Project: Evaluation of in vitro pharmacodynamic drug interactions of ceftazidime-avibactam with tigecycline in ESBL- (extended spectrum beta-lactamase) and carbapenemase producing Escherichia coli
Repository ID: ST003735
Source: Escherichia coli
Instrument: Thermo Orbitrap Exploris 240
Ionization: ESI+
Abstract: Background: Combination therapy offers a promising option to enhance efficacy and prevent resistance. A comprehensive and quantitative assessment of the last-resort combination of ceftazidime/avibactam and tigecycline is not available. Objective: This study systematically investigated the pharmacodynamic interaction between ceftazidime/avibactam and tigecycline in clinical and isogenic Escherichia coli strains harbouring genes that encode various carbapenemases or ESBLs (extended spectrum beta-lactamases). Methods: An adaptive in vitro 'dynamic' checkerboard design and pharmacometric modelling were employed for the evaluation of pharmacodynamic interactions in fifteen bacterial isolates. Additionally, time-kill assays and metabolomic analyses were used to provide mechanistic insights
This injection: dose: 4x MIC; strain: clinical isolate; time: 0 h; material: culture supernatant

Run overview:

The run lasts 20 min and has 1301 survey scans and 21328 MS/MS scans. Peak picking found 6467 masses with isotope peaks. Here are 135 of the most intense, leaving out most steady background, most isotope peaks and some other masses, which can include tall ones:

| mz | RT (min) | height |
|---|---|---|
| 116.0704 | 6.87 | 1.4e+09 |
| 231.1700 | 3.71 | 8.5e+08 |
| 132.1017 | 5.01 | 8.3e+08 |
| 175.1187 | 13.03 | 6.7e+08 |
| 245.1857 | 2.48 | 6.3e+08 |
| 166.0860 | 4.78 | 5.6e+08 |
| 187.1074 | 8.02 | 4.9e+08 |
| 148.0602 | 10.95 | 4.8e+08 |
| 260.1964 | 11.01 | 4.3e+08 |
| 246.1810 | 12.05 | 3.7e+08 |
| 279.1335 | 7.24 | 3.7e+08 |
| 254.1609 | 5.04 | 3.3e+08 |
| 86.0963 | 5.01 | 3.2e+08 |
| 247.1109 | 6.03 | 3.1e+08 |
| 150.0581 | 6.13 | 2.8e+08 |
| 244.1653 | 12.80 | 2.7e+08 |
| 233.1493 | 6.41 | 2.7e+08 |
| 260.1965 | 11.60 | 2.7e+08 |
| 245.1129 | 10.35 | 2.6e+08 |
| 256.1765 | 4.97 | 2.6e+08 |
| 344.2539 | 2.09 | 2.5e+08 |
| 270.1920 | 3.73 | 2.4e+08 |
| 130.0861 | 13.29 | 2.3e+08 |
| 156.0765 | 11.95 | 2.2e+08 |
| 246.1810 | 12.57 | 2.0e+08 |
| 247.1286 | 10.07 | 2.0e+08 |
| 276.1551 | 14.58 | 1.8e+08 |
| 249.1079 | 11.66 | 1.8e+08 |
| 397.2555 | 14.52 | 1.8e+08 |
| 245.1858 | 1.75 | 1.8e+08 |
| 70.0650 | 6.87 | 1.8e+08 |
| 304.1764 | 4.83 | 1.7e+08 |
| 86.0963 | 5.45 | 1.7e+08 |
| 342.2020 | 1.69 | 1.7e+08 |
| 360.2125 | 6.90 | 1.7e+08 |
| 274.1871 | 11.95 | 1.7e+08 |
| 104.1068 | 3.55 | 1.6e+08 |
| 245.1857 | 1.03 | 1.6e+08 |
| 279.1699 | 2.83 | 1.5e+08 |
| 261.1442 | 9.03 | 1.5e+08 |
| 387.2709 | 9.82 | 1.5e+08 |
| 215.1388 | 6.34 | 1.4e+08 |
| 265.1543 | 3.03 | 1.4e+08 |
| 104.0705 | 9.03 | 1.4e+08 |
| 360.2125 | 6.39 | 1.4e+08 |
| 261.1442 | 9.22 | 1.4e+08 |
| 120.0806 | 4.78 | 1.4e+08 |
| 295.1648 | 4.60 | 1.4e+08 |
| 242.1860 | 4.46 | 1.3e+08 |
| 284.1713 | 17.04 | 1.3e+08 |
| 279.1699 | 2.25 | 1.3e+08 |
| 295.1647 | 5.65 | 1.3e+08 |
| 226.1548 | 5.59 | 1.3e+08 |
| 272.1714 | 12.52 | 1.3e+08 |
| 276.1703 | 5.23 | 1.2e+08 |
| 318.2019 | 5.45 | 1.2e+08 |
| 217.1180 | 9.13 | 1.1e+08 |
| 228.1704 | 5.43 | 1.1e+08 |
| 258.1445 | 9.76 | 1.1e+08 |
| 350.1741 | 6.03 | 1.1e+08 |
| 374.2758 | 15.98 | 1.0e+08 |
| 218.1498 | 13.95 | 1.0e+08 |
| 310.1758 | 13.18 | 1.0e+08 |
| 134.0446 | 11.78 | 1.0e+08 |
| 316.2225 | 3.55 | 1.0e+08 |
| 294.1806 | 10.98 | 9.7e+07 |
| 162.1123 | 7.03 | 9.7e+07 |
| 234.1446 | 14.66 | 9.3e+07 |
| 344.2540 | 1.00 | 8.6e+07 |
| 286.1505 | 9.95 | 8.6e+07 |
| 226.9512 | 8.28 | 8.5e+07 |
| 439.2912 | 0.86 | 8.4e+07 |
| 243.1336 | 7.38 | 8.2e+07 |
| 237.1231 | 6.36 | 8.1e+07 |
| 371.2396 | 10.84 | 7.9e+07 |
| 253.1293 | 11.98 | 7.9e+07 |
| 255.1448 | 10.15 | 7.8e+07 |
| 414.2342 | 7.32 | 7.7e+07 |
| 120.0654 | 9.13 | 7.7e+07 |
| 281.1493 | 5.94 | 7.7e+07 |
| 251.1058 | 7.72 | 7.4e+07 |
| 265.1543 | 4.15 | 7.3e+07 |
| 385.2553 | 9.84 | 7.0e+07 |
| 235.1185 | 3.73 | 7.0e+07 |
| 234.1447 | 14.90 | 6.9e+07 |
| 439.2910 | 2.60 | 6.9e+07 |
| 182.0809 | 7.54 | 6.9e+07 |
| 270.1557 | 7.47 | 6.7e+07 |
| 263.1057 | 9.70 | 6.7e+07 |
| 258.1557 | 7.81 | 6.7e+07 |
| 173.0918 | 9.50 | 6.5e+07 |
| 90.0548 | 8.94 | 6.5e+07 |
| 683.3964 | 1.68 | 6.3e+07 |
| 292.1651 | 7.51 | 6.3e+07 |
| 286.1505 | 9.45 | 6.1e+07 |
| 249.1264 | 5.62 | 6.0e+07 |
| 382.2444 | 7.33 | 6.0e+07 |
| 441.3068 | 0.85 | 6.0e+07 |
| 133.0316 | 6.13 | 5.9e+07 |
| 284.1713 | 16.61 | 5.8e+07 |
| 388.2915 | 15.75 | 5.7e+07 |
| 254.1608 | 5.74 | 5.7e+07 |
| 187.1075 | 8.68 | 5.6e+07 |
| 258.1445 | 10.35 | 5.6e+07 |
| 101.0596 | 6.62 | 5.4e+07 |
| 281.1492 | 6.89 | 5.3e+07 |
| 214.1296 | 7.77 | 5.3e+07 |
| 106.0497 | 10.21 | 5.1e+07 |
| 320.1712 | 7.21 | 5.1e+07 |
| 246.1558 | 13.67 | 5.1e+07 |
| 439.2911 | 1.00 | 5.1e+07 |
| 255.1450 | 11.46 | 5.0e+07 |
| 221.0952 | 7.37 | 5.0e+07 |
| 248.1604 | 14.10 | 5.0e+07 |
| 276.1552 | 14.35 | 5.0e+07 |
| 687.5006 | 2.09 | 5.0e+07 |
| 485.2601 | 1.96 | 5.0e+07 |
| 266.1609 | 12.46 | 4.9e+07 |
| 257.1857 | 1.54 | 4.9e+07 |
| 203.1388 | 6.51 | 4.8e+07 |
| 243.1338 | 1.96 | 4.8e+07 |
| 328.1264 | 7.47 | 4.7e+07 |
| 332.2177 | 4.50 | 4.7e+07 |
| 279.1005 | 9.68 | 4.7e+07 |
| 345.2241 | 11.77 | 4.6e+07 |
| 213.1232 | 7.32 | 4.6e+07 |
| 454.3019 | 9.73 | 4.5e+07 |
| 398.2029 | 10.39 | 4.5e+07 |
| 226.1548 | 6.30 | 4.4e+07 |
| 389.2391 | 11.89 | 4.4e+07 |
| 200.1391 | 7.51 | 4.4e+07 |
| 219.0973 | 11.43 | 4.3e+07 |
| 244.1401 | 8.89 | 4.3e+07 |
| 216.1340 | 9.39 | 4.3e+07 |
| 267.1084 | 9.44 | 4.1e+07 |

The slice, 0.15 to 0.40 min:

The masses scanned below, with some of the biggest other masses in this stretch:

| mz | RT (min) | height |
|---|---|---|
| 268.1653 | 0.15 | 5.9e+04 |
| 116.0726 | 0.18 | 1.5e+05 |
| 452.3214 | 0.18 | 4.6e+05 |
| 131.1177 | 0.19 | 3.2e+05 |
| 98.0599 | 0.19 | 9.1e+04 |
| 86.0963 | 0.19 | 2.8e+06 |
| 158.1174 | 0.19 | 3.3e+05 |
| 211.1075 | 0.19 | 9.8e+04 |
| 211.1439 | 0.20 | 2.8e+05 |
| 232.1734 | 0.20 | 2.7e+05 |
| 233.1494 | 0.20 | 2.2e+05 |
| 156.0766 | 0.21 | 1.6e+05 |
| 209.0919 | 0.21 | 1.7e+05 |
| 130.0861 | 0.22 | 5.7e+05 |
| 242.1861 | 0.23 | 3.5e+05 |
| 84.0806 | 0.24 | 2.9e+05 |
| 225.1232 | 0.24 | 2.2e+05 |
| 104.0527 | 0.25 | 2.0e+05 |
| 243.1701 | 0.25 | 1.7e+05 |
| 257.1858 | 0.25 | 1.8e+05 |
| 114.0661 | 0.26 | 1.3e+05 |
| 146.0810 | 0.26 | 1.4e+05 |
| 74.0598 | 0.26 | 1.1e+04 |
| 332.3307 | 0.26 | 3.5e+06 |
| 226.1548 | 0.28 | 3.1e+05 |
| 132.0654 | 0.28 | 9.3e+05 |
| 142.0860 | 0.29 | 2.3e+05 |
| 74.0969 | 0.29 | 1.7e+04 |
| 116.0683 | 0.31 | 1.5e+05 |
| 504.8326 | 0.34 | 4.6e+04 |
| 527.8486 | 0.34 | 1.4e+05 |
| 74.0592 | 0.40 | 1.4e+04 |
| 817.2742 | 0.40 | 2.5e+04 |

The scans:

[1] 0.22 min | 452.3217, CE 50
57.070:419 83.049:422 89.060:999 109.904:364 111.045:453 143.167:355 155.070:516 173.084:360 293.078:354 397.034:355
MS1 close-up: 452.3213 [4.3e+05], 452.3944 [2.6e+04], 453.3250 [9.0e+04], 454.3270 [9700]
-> Fragment formulas: 155.070 C8H11O3+, 111.045 C6H7O2+, 89.060 C4H9O2+, 83.049 C5H7O+, 57.070 C4H9+. Ion formula C22H46NO8+; adduct and structure open.

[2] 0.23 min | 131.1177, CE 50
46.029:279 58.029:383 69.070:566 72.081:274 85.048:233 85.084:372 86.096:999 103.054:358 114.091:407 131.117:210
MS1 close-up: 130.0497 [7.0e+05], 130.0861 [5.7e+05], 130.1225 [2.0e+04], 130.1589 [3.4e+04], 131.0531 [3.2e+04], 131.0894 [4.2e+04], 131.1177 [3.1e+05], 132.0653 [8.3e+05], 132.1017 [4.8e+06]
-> Fragments: 114.091 C6H12NO+, 86.096 C5H12N+, 69.070 C5H9+, 58.029 C2H4NO+. Ion C6H15N2O+, likely [M+H]+ of C6H14N2O; structure open. Likely class: Carboxylic acids and derivatives.
Candidates for C6H14N2O [M+H]+, with the chance of each: N-(5-aminopentyl)formamide, NCCCCCNC=O: 0.45; not listed: 0.55

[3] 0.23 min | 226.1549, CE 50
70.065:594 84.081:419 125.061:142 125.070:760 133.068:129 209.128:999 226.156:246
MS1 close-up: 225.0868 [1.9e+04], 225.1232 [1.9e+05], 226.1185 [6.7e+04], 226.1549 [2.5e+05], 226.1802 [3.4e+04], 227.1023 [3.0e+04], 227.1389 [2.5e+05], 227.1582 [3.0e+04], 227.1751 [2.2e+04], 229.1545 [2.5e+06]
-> Fragment formulas: 209.128 C11H17N2O2+, 125.070 C6H9N2O+, 84.081 C5H10N+, 70.065 C4H8N+. Ion C11H20N3O2+, likely [M+H]+ of C11H19N3O2; structure open. Likely class: Carboxylic acids and derivatives.

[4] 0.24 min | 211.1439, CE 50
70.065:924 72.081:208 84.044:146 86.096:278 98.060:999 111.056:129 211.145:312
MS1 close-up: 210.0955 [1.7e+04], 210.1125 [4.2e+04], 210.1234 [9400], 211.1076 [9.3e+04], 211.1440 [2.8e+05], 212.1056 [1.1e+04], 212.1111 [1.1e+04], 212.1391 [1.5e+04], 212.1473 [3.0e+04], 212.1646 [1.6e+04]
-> Assigned product ions: 98.060 C5H8NO+, 70.065 C4H8N+. Ion formula C11H19N2O2+; adduct and structure open. Likely class: Carboxylic acids and derivatives.

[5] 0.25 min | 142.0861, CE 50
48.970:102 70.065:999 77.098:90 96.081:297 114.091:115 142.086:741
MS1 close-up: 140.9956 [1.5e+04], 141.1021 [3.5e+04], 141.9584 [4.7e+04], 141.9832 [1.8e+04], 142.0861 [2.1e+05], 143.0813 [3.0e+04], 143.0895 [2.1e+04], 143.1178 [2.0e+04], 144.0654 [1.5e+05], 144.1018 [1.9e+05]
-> Assigned product ions: 114.091 C6H12NO+, 96.081 C6H10N+, 70.065 C4H8N+. Ion formula C7H12NO2+; adduct and structure open.
Candidates for C7H11NO2 [M+H]+, with the chance of each: CC1OC(=O)C2CCCN12: 0.14; not listed: 0.86

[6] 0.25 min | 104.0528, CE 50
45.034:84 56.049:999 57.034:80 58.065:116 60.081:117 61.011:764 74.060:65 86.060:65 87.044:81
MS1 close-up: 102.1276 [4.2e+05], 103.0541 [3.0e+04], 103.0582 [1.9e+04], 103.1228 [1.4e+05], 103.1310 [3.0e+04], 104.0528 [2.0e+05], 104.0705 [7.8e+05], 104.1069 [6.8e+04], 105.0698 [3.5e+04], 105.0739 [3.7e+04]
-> Fragments: 61.011 C2H5S+, 60.081 C3H10N+, 58.065 C3H8N+, 56.049 C3H6N+. Ion formula C4H10NS+; adduct and structure open. Possibly formed in the source.

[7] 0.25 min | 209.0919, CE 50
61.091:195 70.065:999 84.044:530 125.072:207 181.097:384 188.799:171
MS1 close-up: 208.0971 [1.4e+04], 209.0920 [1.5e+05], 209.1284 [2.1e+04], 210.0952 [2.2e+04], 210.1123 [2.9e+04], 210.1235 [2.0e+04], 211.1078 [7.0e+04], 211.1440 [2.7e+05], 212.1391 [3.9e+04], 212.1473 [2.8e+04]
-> Assigned ions: 181.097 C9H13N2O2+, 125.072 C6H9N2O+, 84.044 C4H6NO+, 70.065 C4H8N+. Ion formula C10H13N2O3+; adduct and structure open.
Candidates, with the chance of each: 1,7-diazatricyclo[7.3.0.03,7]dodecane-2,6,8-trione, O=C1C2CCC(=O)N2C(=O)C2CCCN12 as [M+H]+: 0.21; Cyclo(Pro-Glu), O=C(O)CCC1NC(=O)C2CCCN2C1=O as [M+H-H2O]+: 0.10; PyroGlu-Pro, O=C1CCC(C(=O)N2CCCC2C(=O)O)N1 as [M+H-H2O]+: 0.06; not listed: 0.63

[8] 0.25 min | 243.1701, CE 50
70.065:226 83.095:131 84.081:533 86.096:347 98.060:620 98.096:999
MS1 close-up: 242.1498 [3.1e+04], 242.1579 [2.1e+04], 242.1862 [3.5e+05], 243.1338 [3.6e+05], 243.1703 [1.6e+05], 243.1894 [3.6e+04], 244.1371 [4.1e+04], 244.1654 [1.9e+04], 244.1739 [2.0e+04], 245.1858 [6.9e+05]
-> Assigned product ions: 98.096 C6H12N+, 98.060 C5H8NO+, 86.096 C5H12N+, 84.081 C5H10N+. Ion formula C12H23N2O3+; adduct and structure open.

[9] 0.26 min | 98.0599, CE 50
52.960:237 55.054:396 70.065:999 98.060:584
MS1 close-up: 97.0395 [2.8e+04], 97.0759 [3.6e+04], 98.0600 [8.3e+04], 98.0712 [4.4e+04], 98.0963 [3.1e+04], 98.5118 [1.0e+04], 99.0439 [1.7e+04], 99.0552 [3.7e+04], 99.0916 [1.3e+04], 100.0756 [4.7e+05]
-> Ion formula C5H8NO+; adduct and structure open.
Candidates for C5H9NO2 [M+H-H2O]+, with the chance of each: Proline, O=C(O)C1CCCN1: 0.16; not listed: 0.84

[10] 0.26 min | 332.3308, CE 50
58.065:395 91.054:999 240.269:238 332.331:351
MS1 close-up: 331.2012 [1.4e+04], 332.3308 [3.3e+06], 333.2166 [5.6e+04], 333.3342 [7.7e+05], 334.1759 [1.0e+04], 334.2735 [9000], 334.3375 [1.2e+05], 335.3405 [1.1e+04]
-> Benzyl-dimethyl-tetradecylammonium, CCCCCCCCCCCCCC[N+](C)(C)Cc1ccccc1 or a close isomer (C23H42N, [M]+). Likely class: Benzene and substituted derivatives.

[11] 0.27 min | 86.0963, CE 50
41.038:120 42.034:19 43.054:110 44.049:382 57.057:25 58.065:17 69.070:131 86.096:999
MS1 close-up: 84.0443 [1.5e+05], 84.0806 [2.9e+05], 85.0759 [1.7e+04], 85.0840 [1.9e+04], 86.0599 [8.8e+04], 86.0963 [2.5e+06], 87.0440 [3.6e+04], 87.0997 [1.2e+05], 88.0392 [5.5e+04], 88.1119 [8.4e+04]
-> Fragments: 69.070 C5H9+, 44.049 C2H6N+, 41.038 C3H5+. Ion formula C5H12N+; adduct and structure open. Possibly formed in the source.

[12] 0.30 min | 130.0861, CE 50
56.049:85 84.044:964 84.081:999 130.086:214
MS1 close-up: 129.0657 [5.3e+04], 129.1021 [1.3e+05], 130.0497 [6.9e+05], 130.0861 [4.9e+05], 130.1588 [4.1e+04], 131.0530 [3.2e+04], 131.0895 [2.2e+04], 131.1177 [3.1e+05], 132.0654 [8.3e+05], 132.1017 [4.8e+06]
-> Losses from the precursor: CH2O2 to 84.081, C2H6O to 84.044. Fragment formulas: 84.081 C5H10N+, 84.044 C4H6NO+, 56.049 C3H6N+. [M+H]+ of C6H11NO2; best candidate, uncertain: Pipecolic acid, O=C(O)C1CCCCN1. Likely class: Carboxylic acids and derivatives. The spectrum may be mixed.
Candidates for C6H11NO2 [M+H]+, with the chance of each: Pipecolic acid, O=C(O)C1CCCCN1: 0.70; not listed: 0.30

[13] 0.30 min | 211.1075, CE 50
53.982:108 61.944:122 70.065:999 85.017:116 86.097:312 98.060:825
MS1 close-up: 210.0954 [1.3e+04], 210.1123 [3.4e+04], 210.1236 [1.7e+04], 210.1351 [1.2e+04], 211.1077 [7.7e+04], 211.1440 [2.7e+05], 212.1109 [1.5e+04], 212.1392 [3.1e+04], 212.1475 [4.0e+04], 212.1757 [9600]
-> Assigned product ions: 98.060 C5H8NO+, 86.097 C5H12N+, 70.065 C4H8N+. Ion formula C10H15N2O3+; adduct and structure open.
Candidates for C10H14N2O3 [M+H]+, with the chance of each: Cyclic-Pro-hyp, O=C1C2CC(O)CN2C(=O)C2CCCN12: 0.11; not listed: 0.89

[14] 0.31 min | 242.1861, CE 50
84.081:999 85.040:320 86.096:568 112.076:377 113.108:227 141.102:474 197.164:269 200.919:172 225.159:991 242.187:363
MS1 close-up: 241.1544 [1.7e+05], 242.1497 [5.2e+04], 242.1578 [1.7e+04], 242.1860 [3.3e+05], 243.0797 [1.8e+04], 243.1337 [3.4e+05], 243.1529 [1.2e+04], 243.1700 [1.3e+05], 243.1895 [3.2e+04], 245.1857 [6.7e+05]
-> Assigned product ions: 225.159 C12H21N2O2+, 141.102 C7H13N2O+, 112.076 C6H10NO+, 86.096 C5H12N+, 85.040 C3H5N2O+, 84.081 C5H10N+. Ion C12H24N3O2+, likely [M+H]+ of C12H23N3O2; structure open.
Candidates for C12H23N3O2 [M+H]+, with the chance of each: 3-(4-aminobutyl)-6-(2-methylpropyl)piperazine-2,5-dione, CC(C)CC1NC(=O)C(CCCCN)NC1=O: 0.34; 3-(4-aminobutyl)-6-[(2S)-butan-2-yl]piperazine-2,5-dione, CCC(C)C1NC(=O)C(CCCCN)NC1=O (in silico): 0.12; not listed: 0.54

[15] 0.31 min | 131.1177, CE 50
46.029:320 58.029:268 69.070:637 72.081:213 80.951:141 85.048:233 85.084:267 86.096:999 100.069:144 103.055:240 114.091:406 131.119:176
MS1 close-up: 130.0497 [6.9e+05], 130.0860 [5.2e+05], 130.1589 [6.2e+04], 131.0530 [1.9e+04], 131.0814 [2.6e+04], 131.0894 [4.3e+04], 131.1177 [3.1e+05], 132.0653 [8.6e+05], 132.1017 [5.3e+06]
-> Ion C6H15N2O+, likely [M+H]+ of C6H14N2O; structure open. Likely class: Carboxylic acids and derivatives.
Candidates for C6H14N2O [M+H]+, with the chance of each: N-(5-aminopentyl)formamide, NCCCCCNC=O: 0.45; not listed: 0.55

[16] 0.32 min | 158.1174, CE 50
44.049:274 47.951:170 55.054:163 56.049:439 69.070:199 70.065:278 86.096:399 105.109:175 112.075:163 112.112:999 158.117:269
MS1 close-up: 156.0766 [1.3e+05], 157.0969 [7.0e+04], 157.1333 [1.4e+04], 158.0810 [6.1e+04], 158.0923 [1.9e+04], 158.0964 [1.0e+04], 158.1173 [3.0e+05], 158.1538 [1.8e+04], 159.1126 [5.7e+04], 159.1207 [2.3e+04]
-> Fragment formulas: 112.112 C7H14N+, 86.096 C5H12N+, 70.065 C4H8N+, 69.070 C5H9+, 56.049 C3H6N+, 44.049 C2H6N+. Ion C8H16NO2+, likely [M+H]+ of C8H15NO2; structure open.
Candidates for C8H15NO2 [M+H]+, with the chance of each: 2-(ethenylamino)-4-methylpentanoic acid, C=CNC(CC(C)C)C(=O)O: 0.15; 2-methyl-4-(2-methylpropyl)-1,3-oxazolidin-5-one, CC(C)CC1NC(C)OC1=O: 0.09; 2-(pentylideneamino)propanoic acid, CCCCC=NC(C)C(=O)O: 0.06; C=CNC(C(=O)O)C(C)CC (in silico): 0.05; not listed: 0.65

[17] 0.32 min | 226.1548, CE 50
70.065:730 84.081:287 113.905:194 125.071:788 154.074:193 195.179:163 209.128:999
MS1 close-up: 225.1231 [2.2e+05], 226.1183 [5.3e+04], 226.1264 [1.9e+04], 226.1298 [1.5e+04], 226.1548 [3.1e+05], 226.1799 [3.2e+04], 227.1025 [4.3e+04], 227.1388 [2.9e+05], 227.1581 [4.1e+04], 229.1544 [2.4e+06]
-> Fragments: 209.128 C11H17N2O2+, 125.071 C6H9N2O+, 84.081 C5H10N+, 70.065 C4H8N+. Ion C11H20N3O2+, likely [M+H]+ of C11H19N3O2; structure open. Likely class: Carboxylic acids and derivatives.

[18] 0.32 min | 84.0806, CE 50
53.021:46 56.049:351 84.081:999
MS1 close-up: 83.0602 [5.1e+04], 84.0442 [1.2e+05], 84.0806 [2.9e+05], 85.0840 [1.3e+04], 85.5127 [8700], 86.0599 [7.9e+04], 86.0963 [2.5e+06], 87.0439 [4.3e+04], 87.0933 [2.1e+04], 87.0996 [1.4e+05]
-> Losses from the precursor: C2H4 to 56.049. Ion C5H10N+, likely [M+H]+ of C5H9N; structure open. A better scan would help confirm this.
Candidates for C5H9N [M+H]+, with the chance of each: Pentanenitrile, CCCCC#N: 0.13; not listed: 0.87

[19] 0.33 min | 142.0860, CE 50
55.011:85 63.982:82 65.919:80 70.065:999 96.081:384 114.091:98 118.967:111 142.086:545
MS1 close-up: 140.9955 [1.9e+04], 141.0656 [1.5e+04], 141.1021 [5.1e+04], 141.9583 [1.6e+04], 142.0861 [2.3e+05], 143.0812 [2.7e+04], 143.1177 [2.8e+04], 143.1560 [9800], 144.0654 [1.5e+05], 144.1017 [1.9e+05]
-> Fragments: 114.091 C6H12NO+, 96.081 C6H10N+, 70.065 C4H8N+. Ion formula C7H12NO2+; adduct and structure open.
Candidates for C7H11NO2 [M+H]+, with the chance of each: CC1OC(=O)C2CCCN12: 0.14; not listed: 0.86

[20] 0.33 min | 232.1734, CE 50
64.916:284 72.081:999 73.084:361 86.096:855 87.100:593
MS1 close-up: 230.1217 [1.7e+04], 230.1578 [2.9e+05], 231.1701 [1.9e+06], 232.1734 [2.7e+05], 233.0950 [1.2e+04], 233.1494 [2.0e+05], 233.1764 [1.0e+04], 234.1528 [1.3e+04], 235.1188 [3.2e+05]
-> [M+H]+ of C11H22N2O3; a weak lead is ValylIsoleucine, CCC(C)C(NC(=O)C(N)C(C)C)C(=O)O or something close to it. Likely class: Carboxylic acids and derivatives. What was isolated is the M+1 isotope of that ion.

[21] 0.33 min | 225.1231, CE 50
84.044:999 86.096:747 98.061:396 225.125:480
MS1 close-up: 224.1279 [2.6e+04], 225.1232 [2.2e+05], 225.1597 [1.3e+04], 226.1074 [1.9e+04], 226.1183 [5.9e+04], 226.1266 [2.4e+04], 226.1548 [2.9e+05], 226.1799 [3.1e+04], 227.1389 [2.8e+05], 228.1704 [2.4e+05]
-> Peaks explained: 98.061 C5H8NO+, 86.096 C5H12N+, 84.044 C4H6NO+. Ion formula C11H17N2O3+; adduct and structure open.

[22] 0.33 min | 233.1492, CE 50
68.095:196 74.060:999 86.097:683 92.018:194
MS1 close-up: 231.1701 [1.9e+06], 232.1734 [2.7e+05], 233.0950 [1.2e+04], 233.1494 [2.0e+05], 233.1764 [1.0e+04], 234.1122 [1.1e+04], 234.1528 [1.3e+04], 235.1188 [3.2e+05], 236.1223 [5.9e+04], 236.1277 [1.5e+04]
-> Assigned product ions: 86.097 C5H12N+, 74.060 C3H8NO+. Ion C10H21N2O4+, likely [M+H]+ of C10H20N2O4; structure open. Likely class: Carboxylic acids and derivatives.

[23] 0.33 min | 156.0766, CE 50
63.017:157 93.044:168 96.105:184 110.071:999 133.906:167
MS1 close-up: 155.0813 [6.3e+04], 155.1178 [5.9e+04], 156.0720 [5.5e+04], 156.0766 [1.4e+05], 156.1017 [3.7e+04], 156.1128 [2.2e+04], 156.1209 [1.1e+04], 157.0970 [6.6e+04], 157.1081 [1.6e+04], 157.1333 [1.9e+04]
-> Losses from the precursor: CH2O2 to 110.071. Assigned ions: 110.071 C5H8N3+, 93.044 C5H5N2+. Ion C6H10N3O2+, likely [M+H]+ of C6H9N3O2; structure open.
Candidates for C6H9N3O2 [M+H]+, with the chance of each: histidine, NC(Cc1c[nH]cn1)C(=O)O: 0.37; Cc1ncc(N)n1CC(=O)O (in silico): 0.03; not listed: 0.60

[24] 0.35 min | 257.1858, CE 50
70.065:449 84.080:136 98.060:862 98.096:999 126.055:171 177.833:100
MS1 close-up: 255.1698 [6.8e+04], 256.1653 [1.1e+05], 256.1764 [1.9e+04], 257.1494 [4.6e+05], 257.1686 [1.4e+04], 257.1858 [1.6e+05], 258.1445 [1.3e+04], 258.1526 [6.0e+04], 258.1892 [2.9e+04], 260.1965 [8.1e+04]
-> Fragments: 126.055 C6H8NO2+, 98.096 C6H12N+, 98.060 C5H8NO+, 70.065 C4H8N+. Best ion formula, uncertain: C13H25N2O3+. The spectrum may be mixed.

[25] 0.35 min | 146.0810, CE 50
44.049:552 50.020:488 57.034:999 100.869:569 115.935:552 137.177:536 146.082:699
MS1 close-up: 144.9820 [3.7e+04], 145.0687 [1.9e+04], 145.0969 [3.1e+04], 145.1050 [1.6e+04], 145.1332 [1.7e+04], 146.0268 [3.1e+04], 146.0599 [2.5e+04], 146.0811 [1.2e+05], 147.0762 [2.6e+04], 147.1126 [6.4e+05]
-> Fragment formulas: 57.034 C3H5O+, 44.049 C2H6N+. Best ion formula, uncertain: C6H12NO3+.

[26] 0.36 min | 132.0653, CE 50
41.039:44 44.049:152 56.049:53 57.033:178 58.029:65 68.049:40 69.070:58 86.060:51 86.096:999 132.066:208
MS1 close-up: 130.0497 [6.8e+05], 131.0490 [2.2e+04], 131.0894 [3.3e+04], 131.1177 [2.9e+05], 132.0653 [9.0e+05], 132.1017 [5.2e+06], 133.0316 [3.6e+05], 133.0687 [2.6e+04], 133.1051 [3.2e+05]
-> Fragment formulas: 58.029 C2H4NO+, 57.033 C3H5O+, 44.049 C2H6N+. Ion formula C5H10NO3+; adduct and structure open. Much of the strong signal is not assigned to this ion. The spectrum may be mixed.

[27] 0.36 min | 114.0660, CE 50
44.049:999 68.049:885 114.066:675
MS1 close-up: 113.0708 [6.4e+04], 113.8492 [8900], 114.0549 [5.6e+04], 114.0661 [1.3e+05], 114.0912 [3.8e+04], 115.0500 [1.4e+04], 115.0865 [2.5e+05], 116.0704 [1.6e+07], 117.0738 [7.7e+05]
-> Ion C4H8N3O+, likely [M+H]+ of C4H7N3O; structure open.
Candidates for C4H7N3O [M+H]+, with the chance of each: Creatinine, CN1CC(=O)NC1=N: 0.39; not listed: 0.61

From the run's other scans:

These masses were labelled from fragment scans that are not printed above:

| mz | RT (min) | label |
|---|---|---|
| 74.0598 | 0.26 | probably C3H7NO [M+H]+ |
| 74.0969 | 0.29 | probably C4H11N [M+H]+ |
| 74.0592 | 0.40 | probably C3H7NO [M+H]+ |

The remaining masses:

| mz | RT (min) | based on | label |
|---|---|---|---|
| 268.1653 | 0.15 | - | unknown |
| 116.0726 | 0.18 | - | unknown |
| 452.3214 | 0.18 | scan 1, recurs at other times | C22H46NO8+ (perhaps background, or a peak's tail) |
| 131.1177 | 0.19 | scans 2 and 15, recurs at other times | probably C6H14N2O [M+H]+ (perhaps background, or a peak's tail) |
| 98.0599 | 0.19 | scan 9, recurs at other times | C5H8NO+ (perhaps background, or a peak's tail) |
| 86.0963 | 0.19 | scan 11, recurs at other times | C5H12N+ (perhaps background, or a peak's tail) |
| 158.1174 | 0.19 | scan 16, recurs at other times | probably C8H15NO2 [M+H]+ (perhaps background, or a peak's tail) |
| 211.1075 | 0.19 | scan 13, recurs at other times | C10H15N2O3+ (perhaps background, or a peak's tail) |
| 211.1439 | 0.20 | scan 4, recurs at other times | C11H19N2O2+ (perhaps background, or a peak's tail) |
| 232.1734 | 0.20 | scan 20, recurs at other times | perhaps an isotope peak of C11H23N2O3+ (perhaps background, or a peak's tail) |
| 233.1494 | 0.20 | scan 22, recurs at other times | probably C10H20N2O4 [M+H]+ (perhaps background, or a peak's tail) |
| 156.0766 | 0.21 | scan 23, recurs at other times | probably C6H9N3O2 [M+H]+ (perhaps background, or a peak's tail) |
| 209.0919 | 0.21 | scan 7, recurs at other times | C10H13N2O3+ (perhaps background, or a peak's tail) |
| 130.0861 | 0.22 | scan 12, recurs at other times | tentatively Pipecolic acid, C6H11NO2 [M+H]+ (the spectrum may be mixed) (perhaps background, or a peak's tail) |
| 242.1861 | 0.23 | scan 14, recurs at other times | probably C12H23N3O2 [M+H]+ (perhaps background, or a peak's tail) |
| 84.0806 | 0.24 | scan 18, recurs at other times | probably C5H9N [M+H]+ (perhaps background, or a peak's tail) |
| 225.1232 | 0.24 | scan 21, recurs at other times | C11H17N2O3+ (perhaps background, or a peak's tail) |
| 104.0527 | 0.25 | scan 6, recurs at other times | C4H10NS+ (perhaps background, or a peak's tail) |
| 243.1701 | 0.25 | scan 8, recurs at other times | C12H23N2O3+ (perhaps background, or a peak's tail) |
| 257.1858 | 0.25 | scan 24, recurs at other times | tentatively C13H25N2O3+ (the spectrum may be mixed) (perhaps background, or a peak's tail) |
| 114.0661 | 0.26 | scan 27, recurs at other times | probably C4H7N3O [M+H]+ (perhaps background, or a peak's tail) |
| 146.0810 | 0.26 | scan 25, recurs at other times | tentatively C6H12NO3+ (perhaps background, or a peak's tail) |
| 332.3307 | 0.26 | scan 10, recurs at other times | Benzyl-dimethyl-tetradecylammonium or an isomer, C23H42N [M]+, usually a lab contaminant (perhaps background, or a peak's tail) |
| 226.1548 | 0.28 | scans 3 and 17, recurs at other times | probably C11H19N3O2 [M+H]+ (perhaps background, or a peak's tail) |
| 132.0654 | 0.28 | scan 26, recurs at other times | probably C5H10NO3+ (the spectrum may be mixed) (perhaps background, or a peak's tail) |
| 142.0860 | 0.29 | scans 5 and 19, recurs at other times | C7H12NO2+ (perhaps background, or a peak's tail) |
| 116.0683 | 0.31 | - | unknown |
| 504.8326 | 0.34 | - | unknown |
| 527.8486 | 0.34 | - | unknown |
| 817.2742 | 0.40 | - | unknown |